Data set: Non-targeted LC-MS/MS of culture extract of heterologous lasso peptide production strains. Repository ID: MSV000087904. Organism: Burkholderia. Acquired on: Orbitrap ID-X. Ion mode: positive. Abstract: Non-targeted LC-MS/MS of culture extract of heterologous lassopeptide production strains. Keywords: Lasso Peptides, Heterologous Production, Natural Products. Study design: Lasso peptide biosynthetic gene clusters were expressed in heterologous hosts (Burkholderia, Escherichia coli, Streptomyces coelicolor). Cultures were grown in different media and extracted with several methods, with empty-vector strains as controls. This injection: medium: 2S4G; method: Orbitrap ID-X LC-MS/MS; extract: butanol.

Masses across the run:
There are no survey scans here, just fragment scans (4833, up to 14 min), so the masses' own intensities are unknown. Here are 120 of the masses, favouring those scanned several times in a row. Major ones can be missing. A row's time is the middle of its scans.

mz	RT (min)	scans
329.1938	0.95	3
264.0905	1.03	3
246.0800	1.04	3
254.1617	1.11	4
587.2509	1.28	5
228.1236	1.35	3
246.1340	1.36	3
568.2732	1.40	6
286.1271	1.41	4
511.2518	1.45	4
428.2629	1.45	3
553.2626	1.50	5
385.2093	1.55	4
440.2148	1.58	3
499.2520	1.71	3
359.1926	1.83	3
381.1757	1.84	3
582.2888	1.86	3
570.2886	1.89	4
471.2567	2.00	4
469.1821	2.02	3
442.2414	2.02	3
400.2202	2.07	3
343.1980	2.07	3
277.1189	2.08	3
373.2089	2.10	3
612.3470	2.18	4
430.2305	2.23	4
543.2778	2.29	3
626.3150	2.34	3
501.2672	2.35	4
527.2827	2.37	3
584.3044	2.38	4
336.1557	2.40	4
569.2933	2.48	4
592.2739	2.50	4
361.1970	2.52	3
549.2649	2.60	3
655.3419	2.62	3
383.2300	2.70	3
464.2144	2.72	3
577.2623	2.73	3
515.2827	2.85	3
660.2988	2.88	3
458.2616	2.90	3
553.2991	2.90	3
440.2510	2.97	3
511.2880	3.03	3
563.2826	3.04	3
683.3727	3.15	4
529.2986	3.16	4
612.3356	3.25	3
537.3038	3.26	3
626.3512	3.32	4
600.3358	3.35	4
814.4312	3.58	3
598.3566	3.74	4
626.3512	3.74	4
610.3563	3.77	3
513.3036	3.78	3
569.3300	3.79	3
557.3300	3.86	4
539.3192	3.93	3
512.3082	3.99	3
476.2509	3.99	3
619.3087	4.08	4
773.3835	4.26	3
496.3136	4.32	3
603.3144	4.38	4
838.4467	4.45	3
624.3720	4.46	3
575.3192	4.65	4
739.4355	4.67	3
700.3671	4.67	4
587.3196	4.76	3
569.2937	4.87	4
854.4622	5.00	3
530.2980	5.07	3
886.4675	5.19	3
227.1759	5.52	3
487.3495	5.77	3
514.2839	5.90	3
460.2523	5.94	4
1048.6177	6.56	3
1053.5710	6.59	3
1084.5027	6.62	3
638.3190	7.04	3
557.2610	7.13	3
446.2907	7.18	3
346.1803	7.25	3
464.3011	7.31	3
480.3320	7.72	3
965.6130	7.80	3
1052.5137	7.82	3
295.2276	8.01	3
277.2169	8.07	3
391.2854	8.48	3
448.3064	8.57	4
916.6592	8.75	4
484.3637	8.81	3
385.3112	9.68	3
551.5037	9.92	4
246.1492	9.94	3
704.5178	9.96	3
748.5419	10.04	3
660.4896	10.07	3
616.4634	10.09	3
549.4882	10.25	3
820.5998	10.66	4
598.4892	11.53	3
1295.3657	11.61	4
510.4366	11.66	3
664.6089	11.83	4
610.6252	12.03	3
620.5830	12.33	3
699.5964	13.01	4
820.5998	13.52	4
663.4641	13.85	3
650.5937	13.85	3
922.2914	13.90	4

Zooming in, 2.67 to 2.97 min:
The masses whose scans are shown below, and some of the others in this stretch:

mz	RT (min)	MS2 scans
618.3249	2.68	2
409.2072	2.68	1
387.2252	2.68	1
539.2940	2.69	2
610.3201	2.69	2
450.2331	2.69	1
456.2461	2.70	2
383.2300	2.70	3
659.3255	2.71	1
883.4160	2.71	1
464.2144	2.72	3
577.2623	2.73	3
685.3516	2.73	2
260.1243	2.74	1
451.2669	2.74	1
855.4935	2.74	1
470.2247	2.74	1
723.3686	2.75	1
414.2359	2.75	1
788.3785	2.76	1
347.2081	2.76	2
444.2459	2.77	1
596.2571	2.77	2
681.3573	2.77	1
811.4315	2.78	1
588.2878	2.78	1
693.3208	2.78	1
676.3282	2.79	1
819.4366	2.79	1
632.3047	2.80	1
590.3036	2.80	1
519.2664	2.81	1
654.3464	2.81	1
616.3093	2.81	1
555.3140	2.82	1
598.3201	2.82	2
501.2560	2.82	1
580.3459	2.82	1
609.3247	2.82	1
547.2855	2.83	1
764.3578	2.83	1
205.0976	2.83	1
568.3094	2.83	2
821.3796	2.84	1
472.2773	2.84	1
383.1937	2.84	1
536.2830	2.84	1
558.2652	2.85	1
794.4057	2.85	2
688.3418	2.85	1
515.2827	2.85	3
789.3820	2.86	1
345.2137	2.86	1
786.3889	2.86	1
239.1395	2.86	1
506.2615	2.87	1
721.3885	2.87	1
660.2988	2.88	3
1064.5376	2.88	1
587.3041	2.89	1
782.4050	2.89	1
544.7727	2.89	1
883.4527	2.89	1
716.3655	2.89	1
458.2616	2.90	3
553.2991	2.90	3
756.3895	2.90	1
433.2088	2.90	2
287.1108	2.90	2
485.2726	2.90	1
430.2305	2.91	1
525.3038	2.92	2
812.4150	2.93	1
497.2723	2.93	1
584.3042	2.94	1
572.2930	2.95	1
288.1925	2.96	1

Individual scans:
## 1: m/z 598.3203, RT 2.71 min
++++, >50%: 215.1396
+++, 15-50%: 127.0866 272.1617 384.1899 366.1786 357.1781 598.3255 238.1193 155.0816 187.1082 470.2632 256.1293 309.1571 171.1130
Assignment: C26H44N7O9+; most likely C26H43N7O9 as [M+H]+. No structure assigned.
Assigned peaks:
  127.0866 = C6H11N2O+
  155.0816 = C7H11N2O2+
  171.1130 = C8H15N2O2+
  187.1082 = C8H15N2O3+
  215.1396 = C10H19N2O3+
  238.1193 = C11H16N3O3+
  256.1293 = C11H18N3O4+
  357.1781 = C15H25N4O6+
  384.1899 = C18H28N2O7+•
  598.3255 = C26H44N7O9+ (precursor)

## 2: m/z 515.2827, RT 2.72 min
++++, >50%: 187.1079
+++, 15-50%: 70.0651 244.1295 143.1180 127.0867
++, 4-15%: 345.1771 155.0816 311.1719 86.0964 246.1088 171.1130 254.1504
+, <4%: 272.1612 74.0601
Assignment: C22H39N6O8+; most likely C22H38N6O8 as [M+H]+. No structure assigned. This scan alone may not settle the call.
Assigned peaks:
  70.0651 = C4H8N+
  86.0964 = C5H12N+
  127.0867 = C6H11N2O+
  143.1180 = C7H15N2O+
  155.0816 = C7H11N2O2+
  171.1130 = C8H15N2O2+
  187.1079 = C8H15N2O3+
  244.1295 = C10H18N3O4+
  246.1088 = C9H16N3O5+
  254.1504 = C12H20N3O3+
  311.1719 = C14H23N4O4+
  345.1771 = C14H25N4O6+

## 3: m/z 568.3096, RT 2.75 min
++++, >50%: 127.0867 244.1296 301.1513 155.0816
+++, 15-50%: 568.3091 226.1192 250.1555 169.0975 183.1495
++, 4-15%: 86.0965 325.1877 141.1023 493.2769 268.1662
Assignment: C25H42N7O8+; most likely C25H41N7O8 as [M+H]+. No structure assigned. Likely class: Polypeptides.
Assigned peaks:
  86.0965 = C5H12N+
  127.0867 = C6H11N2O+
  141.1023 = C7H13N2O+
  155.0816 = C7H11N2O2+
  169.0975 = C8H13N2O2+
  183.1495 = C10H19N2O+
  226.1192 = C10H16N3O3+
  244.1296 = C10H18N3O4+
  250.1555 = C13H20N3O2+
  268.1662 = C13H22N3O3+
  301.1513 = C12H21N4O5+
  325.1877 = C15H25N4O4+
  493.2769 = C23H37N6O6+ (C2H5NO2 lost)
  568.3091 = C25H42N7O8+ (precursor)

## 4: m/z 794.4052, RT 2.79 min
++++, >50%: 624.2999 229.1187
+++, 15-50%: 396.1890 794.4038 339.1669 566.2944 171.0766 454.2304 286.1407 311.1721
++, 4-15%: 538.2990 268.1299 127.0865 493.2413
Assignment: Tentative composition C35H56N9O12+.
Assigned peaks:
  127.0865 = C6H11N2O+
  171.0766 = C7H11N2O3+
  229.1187 = C10H17N2O4+
  794.4038 = C35H56N9O12+ (precursor)

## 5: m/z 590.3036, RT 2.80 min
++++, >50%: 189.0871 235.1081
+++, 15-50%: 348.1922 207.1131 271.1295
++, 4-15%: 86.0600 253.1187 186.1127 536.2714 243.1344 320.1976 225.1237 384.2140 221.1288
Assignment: Fragments with one fitting formula: 86.0600 C4H8NO+. No formula scored well. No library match.

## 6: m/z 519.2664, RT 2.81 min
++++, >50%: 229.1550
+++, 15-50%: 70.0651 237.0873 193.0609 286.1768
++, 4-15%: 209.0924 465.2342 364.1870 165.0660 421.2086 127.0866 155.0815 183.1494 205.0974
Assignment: C22H39N4O10+; most likely C22H38N4O10 as [M+H]+. No structure assigned.
Assigned peaks:
  70.0651 = C4H8N+
  127.0866 = C6H11N2O+
  155.0815 = C7H11N2O2+
  165.0660 = C8H9N2O2+
  183.1494 = C10H19N2O+
  193.0609 = C9H9N2O3+
  205.0974 = C11H13N2O2+
  209.0924 = C10H13N2O3+
  229.1550 = C11H21N2O3+
  237.0873 = C11H13N2O4+
  286.1768 = C13H24N3O4+
  364.1870 = C20H28O6+•
  465.2342 = C22H33N4O7+ (3 H2O lost)

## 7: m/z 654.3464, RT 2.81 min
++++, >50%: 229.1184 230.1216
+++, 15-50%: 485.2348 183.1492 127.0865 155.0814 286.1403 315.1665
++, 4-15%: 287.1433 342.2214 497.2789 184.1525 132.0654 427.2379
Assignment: C29H48N7O10+; most likely C29H47N7O10 as [M+H]+. No structure assigned. This scan alone may not settle the call.
Assigned peaks:
  127.0865 = C6H11N2O+
  132.0654 = C5H10NO3+
  155.0814 = C7H11N2O2+
  183.1492 = C10H19N2O+
  229.1184 = C10H17N2O4+
  287.1433 = C21H19O+
  315.1665 = C13H23N4O5+
  342.2214 = C25H28N+
  485.2348 = C20H33N6O8+

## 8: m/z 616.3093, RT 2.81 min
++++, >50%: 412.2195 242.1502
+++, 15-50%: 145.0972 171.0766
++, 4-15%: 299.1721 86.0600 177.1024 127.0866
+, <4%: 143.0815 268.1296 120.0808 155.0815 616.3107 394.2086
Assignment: C29H42N7O8+; most likely C29H41N7O8 as [M+H]+. No structure assigned.
Assigned peaks:
  86.0600 = C4H8NO+
  127.0866 = C6H11N2O+
  145.0972 = C6H13N2O2+
  171.0766 = C7H11N2O3+
  177.1024 = C10H13N2O+
  242.1502 = C11H20N3O3+
  299.1721 = C13H23N4O4+
  412.2195 = C18H30N5O6+
  616.3107 = C29H42N7O8+ (precursor)
Structure candidates for C29H41N7O8 [M+H]+, most likely first:
  CNC(=O)C1CC(O)CN1C(=O)C1CCCN1C(=O)CNC(=O)C1CC(O)CN1C(=O)C(Cc1ccccc1)NC(=O)CN (in silico), p=11%
  not listed, p=89%

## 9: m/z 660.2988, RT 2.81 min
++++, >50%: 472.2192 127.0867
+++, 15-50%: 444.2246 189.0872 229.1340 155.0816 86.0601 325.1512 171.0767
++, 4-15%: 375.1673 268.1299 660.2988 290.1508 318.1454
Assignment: C30H42N7O10+; most likely C30H41N7O10 as [M+H]+. No structure assigned.
Assigned peaks:
  86.0601 = C4H8NO+
  127.0867 = C6H11N2O+
  155.0816 = C7H11N2O2+
  171.0767 = C7H11N2O3+
  189.0872 = C7H13N2O4+
  229.1340 = C14H17N2O+
  290.1508 = C15H20N3O3+
  325.1512 = C14H21N4O5+
  375.1673 = C18H23N4O5+
  660.2988 = C30H42N7O10+ (precursor)

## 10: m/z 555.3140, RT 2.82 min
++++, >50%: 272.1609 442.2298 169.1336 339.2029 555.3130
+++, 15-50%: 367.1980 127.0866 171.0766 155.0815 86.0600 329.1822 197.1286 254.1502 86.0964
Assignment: C25H43N6O8+; most likely C25H42N6O8 as [M+H]+. No structure assigned. This scan alone may not settle the call.
Assigned peaks:
  86.0600 = C4H8NO+
  86.0964 = C5H12N+
  127.0866 = C6H11N2O+
  155.0815 = C7H11N2O2+
  169.1336 = C9H17N2O+
  171.0766 = C7H11N2O3+
  197.1286 = C10H17N2O2+
  254.1502 = C12H20N3O3+
  272.1609 = C12H22N3O4+
  329.1822 = C14H25N4O5+
  367.1980 = C17H27N4O5+
  442.2298 = C19H32N5O7+
  555.3130 = C25H43N6O8+ (precursor)

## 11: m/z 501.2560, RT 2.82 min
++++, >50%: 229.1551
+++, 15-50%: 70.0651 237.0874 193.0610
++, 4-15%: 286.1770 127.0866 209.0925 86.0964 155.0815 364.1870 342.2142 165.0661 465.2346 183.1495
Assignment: Elutes with scan 6, and the two masses fit one molecule, C22H38N4O10, as [M+H]+ there and [M+H-H2O]+ here. That would make the ion C22H37N4O9+.
Assigned peaks:
  70.0651 = C4H8N+
  86.0964 = C5H12N+
  127.0866 = C6H11N2O+
  155.0815 = C7H11N2O2+
  165.0661 = C8H9N2O2+
  183.1495 = C10H19N2O+
  193.0610 = C9H9N2O3+
  209.0925 = C10H13N2O3+
  229.1551 = C11H21N2O3+
  237.0874 = C11H13N2O4+
  286.1770 = C13H24N3O4+
  364.1870 = C18H26N3O5+
  465.2346 = C22H33N4O7+ (2 H2O lost)

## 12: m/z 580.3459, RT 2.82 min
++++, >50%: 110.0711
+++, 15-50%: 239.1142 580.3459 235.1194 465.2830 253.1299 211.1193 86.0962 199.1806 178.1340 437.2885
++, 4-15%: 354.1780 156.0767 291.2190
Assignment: C27H46N7O7+; most likely C27H45N7O7 as [M+H]+. No structure assigned.
Assigned peaks:
  86.0962 = C5H12N+
  110.0711 = C5H8N3+
  156.0767 = C6H10N3O2+
  178.1340 = C10H16N3+
  199.1806 = C11H23N2O+
  211.1193 = C9H15N4O2+
  235.1194 = C11H15N4O2+
  239.1142 = C10H15N4O3+
  253.1299 = C11H17N4O3+
  291.2190 = C16H27N4O+
  354.1780 = C15H24N5O5+
  580.3459 = C27H46N7O7+ (precursor)

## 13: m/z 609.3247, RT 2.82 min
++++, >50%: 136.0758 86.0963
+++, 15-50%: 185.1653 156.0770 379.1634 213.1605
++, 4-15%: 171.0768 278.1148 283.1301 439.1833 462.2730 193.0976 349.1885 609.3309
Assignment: Tentatively CCC(C)C(N)C(=O)NC(C(=O)NCC(=O)NCC(=O)NC(Cc1ccc(O)cc1)C(=O)NC(C(=O)O)C(C)O)C(C)C or a related isomer (C28H44N6O9, [M+H]+). Likely class: Polypeptides.
Assigned peaks:
  86.0963 = C5H12N+
  136.0758 = C8H10NO+
  156.0770 = C6H10N3O2+
  171.0768 = C7H11N2O3+
  185.1653 = C10H21N2O+
  193.0976 = C10H13N2O2+
  213.1605 = C11H21N2O2+
  379.1634 = C19H25NO7+•
  439.1833 = C19H27N4O8+
  609.3309 = C28H45N6O9+ (precursor)
Structure candidates for C28H44N6O9 [M+H]+, most likely first:
  CCC(C)C(N)C(=O)NC(C(=O)NCC(=O)NCC(=O)NC(Cc1ccc(O)cc1)C(=O)NC(C(=O)O)C(C)O)C(C)C, p=13%
  not listed, p=87%

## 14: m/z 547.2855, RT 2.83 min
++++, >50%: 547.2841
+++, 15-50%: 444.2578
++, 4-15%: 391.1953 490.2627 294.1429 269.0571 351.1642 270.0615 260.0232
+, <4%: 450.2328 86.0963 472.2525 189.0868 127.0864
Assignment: C24H40N6NaO7+; most likely C24H40N6O7 as [M+Na]+. No structure assigned. Another ion of the same compound would help confirm this.
Assigned peaks:
  86.0963 = C5H12N+
  127.0864 = C6H11N2O+
  294.1429 = C12H21N3NaO4+
  351.1642 = C14H24N4NaO5+
  444.2578 = C21H35N5NaO4+
  450.2328 = C19H33N5NaO6+ (C5H7NO lost)
  472.2525 = C22H35N5NaO5+ (C2H5NO2 lost)
  490.2627 = C22H37N5NaO6+ (C2H3NO lost)
  547.2841 = C24H40N6NaO7+ (precursor)

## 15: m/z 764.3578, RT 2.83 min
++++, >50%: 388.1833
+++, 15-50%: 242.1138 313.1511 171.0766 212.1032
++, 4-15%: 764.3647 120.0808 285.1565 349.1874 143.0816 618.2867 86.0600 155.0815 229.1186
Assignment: Tentative composition C33H50N9O12+.
Assigned peaks:
  86.0600 = C4H8NO+
  120.0808 = C8H10N+
  143.0816 = C6H11N2O2+
  155.0815 = C7H11N2O2+
  171.0766 = C7H11N2O3+
  212.1032 = C9H14N3O3+
  229.1186 = C10H17N2O4+
  242.1138 = C10H16N3O4+
  764.3647 = C33H50N9O12+ (precursor)

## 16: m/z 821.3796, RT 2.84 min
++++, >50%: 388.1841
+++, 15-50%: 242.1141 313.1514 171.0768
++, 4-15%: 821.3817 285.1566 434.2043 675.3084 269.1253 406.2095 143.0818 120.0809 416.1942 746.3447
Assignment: Fragments with one fitting formula: 171.0768 C7H11N2O3+, 143.0818 C6H11N2O2+, 120.0809 C8H10N+. No formula scored well. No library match.

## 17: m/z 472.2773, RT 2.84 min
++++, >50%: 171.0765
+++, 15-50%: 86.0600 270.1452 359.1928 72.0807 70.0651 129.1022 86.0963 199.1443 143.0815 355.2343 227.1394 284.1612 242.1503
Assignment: C21H38N5O7+; most likely C21H37N5O7 as [M+H]+. No structure assigned.
Assigned peaks:
  70.0651 = C4H8N+
  72.0807 = C4H10N+
  86.0600 = C4H8NO+
  86.0963 = C5H12N+
  129.1022 = C6H13N2O+
  143.0815 = C6H11N2O2+
  171.0765 = C7H11N2O3+
  199.1443 = C10H19N2O2+
  227.1394 = C11H19N2O3+
  242.1503 = C11H20N3O3+
  270.1452 = C12H20N3O4+
  284.1612 = C13H22N3O4+
  355.2343 = C17H31N4O4+
  359.1928 = C15H27N4O6+

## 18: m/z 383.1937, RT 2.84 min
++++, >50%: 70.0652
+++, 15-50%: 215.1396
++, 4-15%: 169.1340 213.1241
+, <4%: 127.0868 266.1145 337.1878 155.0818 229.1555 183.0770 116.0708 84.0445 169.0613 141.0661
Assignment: C17H27N4O6+; most likely C17H26N4O6 as [M+H]+. No structure assigned.
Assigned peaks:
  70.0652 = C4H8N+
  169.1340 = C9H17N2O+
  213.1241 = C10H17N2O3+
  215.1396 = C10H19N2O3+
Structure candidates for C17H26N4O6 [M+H]+, most likely first:
  CC(C)C(NC(=O)C1CCCN1C(=O)CNC(=O)C1CCC(=O)N1)C(=O)O (in silico), p=20%
  not listed, p=80%

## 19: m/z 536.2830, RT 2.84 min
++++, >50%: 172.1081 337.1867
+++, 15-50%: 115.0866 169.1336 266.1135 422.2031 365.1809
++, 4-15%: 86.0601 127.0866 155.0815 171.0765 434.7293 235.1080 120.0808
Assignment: Fragments with one fitting formula: 172.1081 C7H14N3O2+, 171.0765 C7H11N2O3+, 169.1336 C9H17N2O+, 155.0815 C7H11N2O2+, 127.0866 C6H11N2O+, 120.0808 C8H10N+, 115.0866 C5H11N2O+, 86.0601 C4H8NO+. No formula scored well. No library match.

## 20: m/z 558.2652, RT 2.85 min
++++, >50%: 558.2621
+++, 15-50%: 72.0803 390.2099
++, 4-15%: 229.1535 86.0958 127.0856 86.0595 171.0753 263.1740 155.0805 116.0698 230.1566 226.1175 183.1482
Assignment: Fragments with one fitting formula: 86.0958 C5H12N+, 86.0595 C4H8NO+, 72.0803 C4H10N+. Often a marker: 86.0958 (leucine or isoleucine immonium); isomers are possible. No formula scored well. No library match.

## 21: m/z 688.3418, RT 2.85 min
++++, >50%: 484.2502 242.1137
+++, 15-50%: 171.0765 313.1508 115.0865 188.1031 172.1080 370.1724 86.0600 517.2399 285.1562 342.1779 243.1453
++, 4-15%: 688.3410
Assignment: Fragments with one fitting formula: 172.1080 C7H14N3O2+, 171.0765 C7H11N2O3+, 115.0865 C5H11N2O+, 86.0600 C4H8NO+. No formula scored well. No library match.

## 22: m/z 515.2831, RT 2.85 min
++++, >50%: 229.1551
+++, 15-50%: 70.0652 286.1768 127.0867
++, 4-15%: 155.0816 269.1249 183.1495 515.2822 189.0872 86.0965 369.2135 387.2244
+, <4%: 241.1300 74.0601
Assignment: C22H39N6O8+; most likely C22H38N6O8 as [M+H]+. No structure assigned.
Assigned peaks:
  70.0652 = C4H8N+
  86.0965 = C5H12N+
  127.0867 = C6H11N2O+
  155.0816 = C7H11N2O2+
  183.1495 = C10H19N2O+
  189.0872 = C7H13N2O4+
  229.1551 = C11H21N2O3+
  269.1249 = C11H17N4O4+
  286.1768 = C13H24N3O4+
  369.2135 = C17H29N4O5+
  387.2244 = C17H31N4O6+
  515.2822 = C22H39N6O8+ (precursor)

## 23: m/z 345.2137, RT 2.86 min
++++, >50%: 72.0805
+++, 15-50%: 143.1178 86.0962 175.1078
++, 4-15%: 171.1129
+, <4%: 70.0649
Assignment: C15H29N4O5+; most likely C15H28N4O5 as [M+H]+. No structure assigned.
Assigned peaks:
  72.0805 = C4H10N+
  86.0962 = C5H12N+
  143.1178 = C7H15N2O+
  171.1129 = C8H15N2O2+
  175.1078 = C7H15N2O3+
Structure candidates for C15H28N4O5 [M+H]+, most likely first:
  CCC(C)C(NC(=O)CN)C(=O)NC(C(=O)NCC(=O)O)C(C)C (in silico), p=7%
  CCC(C)C(N)C(=O)NCC(=O)NC(C(=O)NCC(=O)O)C(C)C (in silico), p=6%
  not listed, p=87%

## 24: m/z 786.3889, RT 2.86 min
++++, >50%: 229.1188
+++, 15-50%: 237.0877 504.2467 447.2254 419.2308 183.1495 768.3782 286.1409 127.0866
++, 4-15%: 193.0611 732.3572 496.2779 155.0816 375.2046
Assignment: Mass differences fit H2O to 768.3782, 3 H2O to 732.3572. Fragments with one fitting formula: 155.0816 C7H11N2O2+, 127.0866 C6H11N2O+. No formula scored well. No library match.

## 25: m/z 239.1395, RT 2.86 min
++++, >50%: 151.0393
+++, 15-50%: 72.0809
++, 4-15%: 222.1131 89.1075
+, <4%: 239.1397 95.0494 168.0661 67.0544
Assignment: C12H19N2O3+; most likely C12H18N2O3 as [M+H]+. No structure assigned.
Assigned peaks:
  72.0809 = C4H10N+
  89.1075 = C4H13N2+
  151.0393 = C8H7O3+ (C4H12N2 lost)
  222.1131 = C12H16NO3+ (NH3 lost)
  239.1397 = C12H19N2O3+ (precursor)
Structure candidates for C12H18N2O3 [M+H]+, most likely first:
  COc1cc(C(=O)NCCCCN)ccc1O (in silico), p=21%
  not listed, p=79%

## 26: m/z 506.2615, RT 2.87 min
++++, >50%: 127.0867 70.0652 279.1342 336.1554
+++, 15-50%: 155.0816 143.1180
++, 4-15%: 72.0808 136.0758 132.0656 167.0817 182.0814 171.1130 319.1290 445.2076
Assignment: C24H36N5O7+; most likely C24H35N5O7 as [M+H]+. No structure assigned.
Assigned peaks:
  70.0652 = C4H8N+
  72.0808 = C4H10N+
  127.0867 = C6H11N2O+
  132.0656 = C5H10NO3+
  136.0758 = C8H10NO+
  143.1180 = C7H15N2O+
  155.0816 = C7H11N2O2+
  167.0817 = C8H11N2O2+
  171.1130 = C8H15N2O2+
  182.0814 = C9H12NO3+
  279.1342 = C14H19N2O4+
  319.1290 = C16H19N2O5+
  336.1554 = C16H22N3O5+
  445.2076 = C22H29N4O6+ (C2H7NO lost)

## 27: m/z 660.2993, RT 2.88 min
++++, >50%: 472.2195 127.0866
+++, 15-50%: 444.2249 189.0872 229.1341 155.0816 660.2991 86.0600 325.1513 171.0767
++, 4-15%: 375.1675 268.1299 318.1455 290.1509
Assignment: C30H42N7O10+; most likely C30H41N7O10 as [M+H]+. No structure assigned.
Assigned peaks:
  86.0600 = C4H8NO+
  127.0866 = C6H11N2O+
  155.0816 = C7H11N2O2+
  171.0767 = C7H11N2O3+
  189.0872 = C7H13N2O4+
  229.1341 = C14H17N2O+
  290.1509 = C15H20N3O3+
  325.1513 = C14H21N4O5+
  375.1675 = C18H23N4O5+
  444.2249 = C22H30N5O5+
  660.2991 = C30H42N7O10+ (precursor)

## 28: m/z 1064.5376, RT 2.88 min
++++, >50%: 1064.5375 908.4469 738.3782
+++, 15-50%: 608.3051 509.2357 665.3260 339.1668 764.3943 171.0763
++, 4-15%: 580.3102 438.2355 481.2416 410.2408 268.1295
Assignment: Fragments with one fitting formula: 171.0763 C7H11N2O3+. No formula scored well. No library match.

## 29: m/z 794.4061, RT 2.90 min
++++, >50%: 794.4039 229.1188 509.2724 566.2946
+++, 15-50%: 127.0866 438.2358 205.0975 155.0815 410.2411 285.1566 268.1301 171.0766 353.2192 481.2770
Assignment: Fragments with one fitting formula: 171.0766 C7H11N2O3+, 155.0815 C7H11N2O2+, 127.0866 C6H11N2O+. No formula scored well. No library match.

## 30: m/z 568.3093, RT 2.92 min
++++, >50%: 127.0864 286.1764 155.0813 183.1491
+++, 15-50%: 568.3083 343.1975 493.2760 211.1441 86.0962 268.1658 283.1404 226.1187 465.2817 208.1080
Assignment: C25H42N7O8+; most likely C25H41N7O8 as [M+H]+. No structure assigned. Likely class: Polypeptides.
Assigned peaks:
  86.0962 = C5H12N+
  127.0864 = C6H11N2O+
  155.0813 = C7H11N2O2+
  183.1491 = C10H19N2O+
  208.1080 = C10H14N3O2+
  211.1441 = C11H19N2O2+
  226.1187 = C10H16N3O3+
  268.1658 = C13H22N3O3+
  283.1404 = C12H19N4O4+
  286.1764 = C13H24N3O4+
  343.1975 = C15H27N4O5+
  465.2817 = C22H37N6O5+
  493.2760 = C23H37N6O6+ (C2H5NO2 lost)
  568.3083 = C25H42N7O8+ (precursor)

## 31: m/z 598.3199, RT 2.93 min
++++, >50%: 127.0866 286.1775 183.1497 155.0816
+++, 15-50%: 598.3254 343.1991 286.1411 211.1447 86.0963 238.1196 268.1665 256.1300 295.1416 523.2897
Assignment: C26H44N7O9+; most likely C26H43N7O9 as [M+H]+. No structure assigned.
Assigned peaks:
  86.0963 = C5H12N+
  127.0866 = C6H11N2O+
  155.0816 = C7H11N2O2+
  183.1497 = C10H19N2O+
  211.1447 = C11H19N2O2+
  238.1196 = C11H16N3O3+
  268.1665 = C13H22N3O3+
  286.1775 = C14H20N7+
  295.1416 = C15H21NO5+•
  598.3254 = C26H44N7O9+ (precursor)

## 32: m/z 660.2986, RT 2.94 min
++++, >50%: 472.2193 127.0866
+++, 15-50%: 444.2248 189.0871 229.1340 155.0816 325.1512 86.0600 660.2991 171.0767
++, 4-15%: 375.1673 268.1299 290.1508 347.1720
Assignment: C30H42N7O10+; most likely C30H41N7O10 as [M+H]+. No structure assigned.
Assigned peaks:
  86.0600 = C4H8NO+
  127.0866 = C6H11N2O+
  155.0816 = C7H11N2O2+
  171.0767 = C7H11N2O3+
  189.0871 = C7H13N2O4+
  229.1340 = C14H17N2O+
  290.1508 = C15H20N3O3+
  325.1512 = C14H21N4O5+
  347.1720 = C17H23N4O4+
  375.1673 = C18H23N4O5+
  660.2991 = C30H42N7O10+ (precursor)

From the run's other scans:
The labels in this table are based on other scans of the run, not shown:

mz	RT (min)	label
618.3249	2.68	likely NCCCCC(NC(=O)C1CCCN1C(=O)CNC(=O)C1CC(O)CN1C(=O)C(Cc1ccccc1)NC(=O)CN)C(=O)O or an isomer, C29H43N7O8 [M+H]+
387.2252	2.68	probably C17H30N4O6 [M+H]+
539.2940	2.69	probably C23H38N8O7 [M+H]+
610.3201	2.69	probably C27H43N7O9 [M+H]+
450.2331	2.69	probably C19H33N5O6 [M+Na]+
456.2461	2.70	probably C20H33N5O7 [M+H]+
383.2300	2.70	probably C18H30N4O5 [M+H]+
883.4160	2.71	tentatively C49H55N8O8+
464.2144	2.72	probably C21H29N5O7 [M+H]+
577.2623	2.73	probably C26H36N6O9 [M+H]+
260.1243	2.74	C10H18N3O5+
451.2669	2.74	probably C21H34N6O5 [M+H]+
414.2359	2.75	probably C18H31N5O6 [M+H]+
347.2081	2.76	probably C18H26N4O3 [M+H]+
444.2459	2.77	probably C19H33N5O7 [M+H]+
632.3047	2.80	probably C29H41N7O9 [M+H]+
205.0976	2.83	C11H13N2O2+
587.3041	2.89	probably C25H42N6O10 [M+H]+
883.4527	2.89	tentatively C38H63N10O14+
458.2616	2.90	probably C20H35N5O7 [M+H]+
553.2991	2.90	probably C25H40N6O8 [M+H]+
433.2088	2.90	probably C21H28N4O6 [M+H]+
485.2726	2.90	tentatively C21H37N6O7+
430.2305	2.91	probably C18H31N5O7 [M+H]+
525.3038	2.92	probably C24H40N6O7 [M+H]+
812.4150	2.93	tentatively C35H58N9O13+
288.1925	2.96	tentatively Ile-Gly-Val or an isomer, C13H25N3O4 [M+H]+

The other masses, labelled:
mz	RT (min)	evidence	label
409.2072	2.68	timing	probably [M+Na]+ of the molecule that gives 387.2252 (C17H30N4O6)
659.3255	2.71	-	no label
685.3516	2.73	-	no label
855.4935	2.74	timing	probably [2M+H]+ of the molecule that gives 450.2331 (C19H33N5O6)
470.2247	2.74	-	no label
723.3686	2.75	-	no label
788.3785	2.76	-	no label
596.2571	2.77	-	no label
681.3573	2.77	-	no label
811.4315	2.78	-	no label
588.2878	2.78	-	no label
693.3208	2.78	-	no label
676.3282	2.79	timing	probably [M+Na]+ of the molecule that gives 654.3464 (C29H47N7O10)
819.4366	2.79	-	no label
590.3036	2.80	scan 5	no label
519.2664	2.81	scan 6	probably C22H38N4O10 [M+H]+
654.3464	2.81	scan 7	probably C29H47N7O10 [M+H]+
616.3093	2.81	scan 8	probably C29H41N7O8 [M+H]+
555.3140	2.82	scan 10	probably C25H42N6O8 [M+H]+
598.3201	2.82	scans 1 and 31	probably C26H43N7O9 [M+H]+
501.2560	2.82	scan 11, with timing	probably [M+H-H2O]+ of the molecule that gives 519.2664 (C22H38N4O10)
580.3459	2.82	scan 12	probably C27H45N7O7 [M+H]+
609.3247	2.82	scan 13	tentatively CCC(C)C(N)C(=O)NC(C(=O)NCC(=O)NCC(=O)NC(Cc1ccc(O)cc1)C(=O)NC(C(=O)O)C(C)O)C(C)C or an isomer, C28H44N6O9 [M+H]+
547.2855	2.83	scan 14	probably C24H40N6O7 [M+Na]+
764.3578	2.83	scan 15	tentatively C33H50N9O12+
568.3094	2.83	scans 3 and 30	probably C25H41N7O8 [M+H]+
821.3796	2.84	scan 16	no label
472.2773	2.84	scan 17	probably C21H37N5O7 [M+H]+
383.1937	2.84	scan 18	probably C17H26N4O6 [M+H]+
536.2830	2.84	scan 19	no label
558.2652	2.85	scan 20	no label
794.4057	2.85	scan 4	tentatively C35H56N9O12+
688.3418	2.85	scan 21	no label
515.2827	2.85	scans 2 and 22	probably C22H38N6O8 [M+H]+
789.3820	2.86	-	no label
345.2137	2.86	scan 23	probably C15H28N4O5 [M+H]+
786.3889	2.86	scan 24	no label
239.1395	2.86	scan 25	probably C12H18N2O3 [M+H]+
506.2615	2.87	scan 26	probably C24H35N5O7 [M+H]+
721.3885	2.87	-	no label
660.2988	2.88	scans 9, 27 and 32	probably C30H41N7O10 [M+H]+
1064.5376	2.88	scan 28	no label
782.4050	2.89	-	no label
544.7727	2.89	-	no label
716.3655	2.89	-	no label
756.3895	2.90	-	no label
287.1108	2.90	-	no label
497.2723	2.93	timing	probably [M+H-H2O]+ of the molecule that gives 515.2827 (C22H38N6O8)
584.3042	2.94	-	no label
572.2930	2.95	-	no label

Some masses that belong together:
- At 2.68 min, 2 masses probably come from one molecule, C17H30N4O6: 387.2252 [M+H]+ and 409.2072 [M+Na]+.
- At 2.69 min, 2 masses probably come from one molecule, C19H33N5O6: 450.2331 [M+Na]+ and 855.4935 [2M+H]+.
- At 2.81 min, 2 masses probably come from one molecule, C22H38N4O10: 519.2664 [M+H]+ and 501.2560 [M+H-H2O]+.
- At 2.81 min, 2 masses probably come from one molecule, C29H47N7O10: 654.3464 [M+H]+ and 676.3282 [M+Na]+.
- At 2.85 min, 2 masses probably come from one molecule, C22H38N6O8: 515.2827 [M+H]+ and 497.2723 [M+H-H2O]+.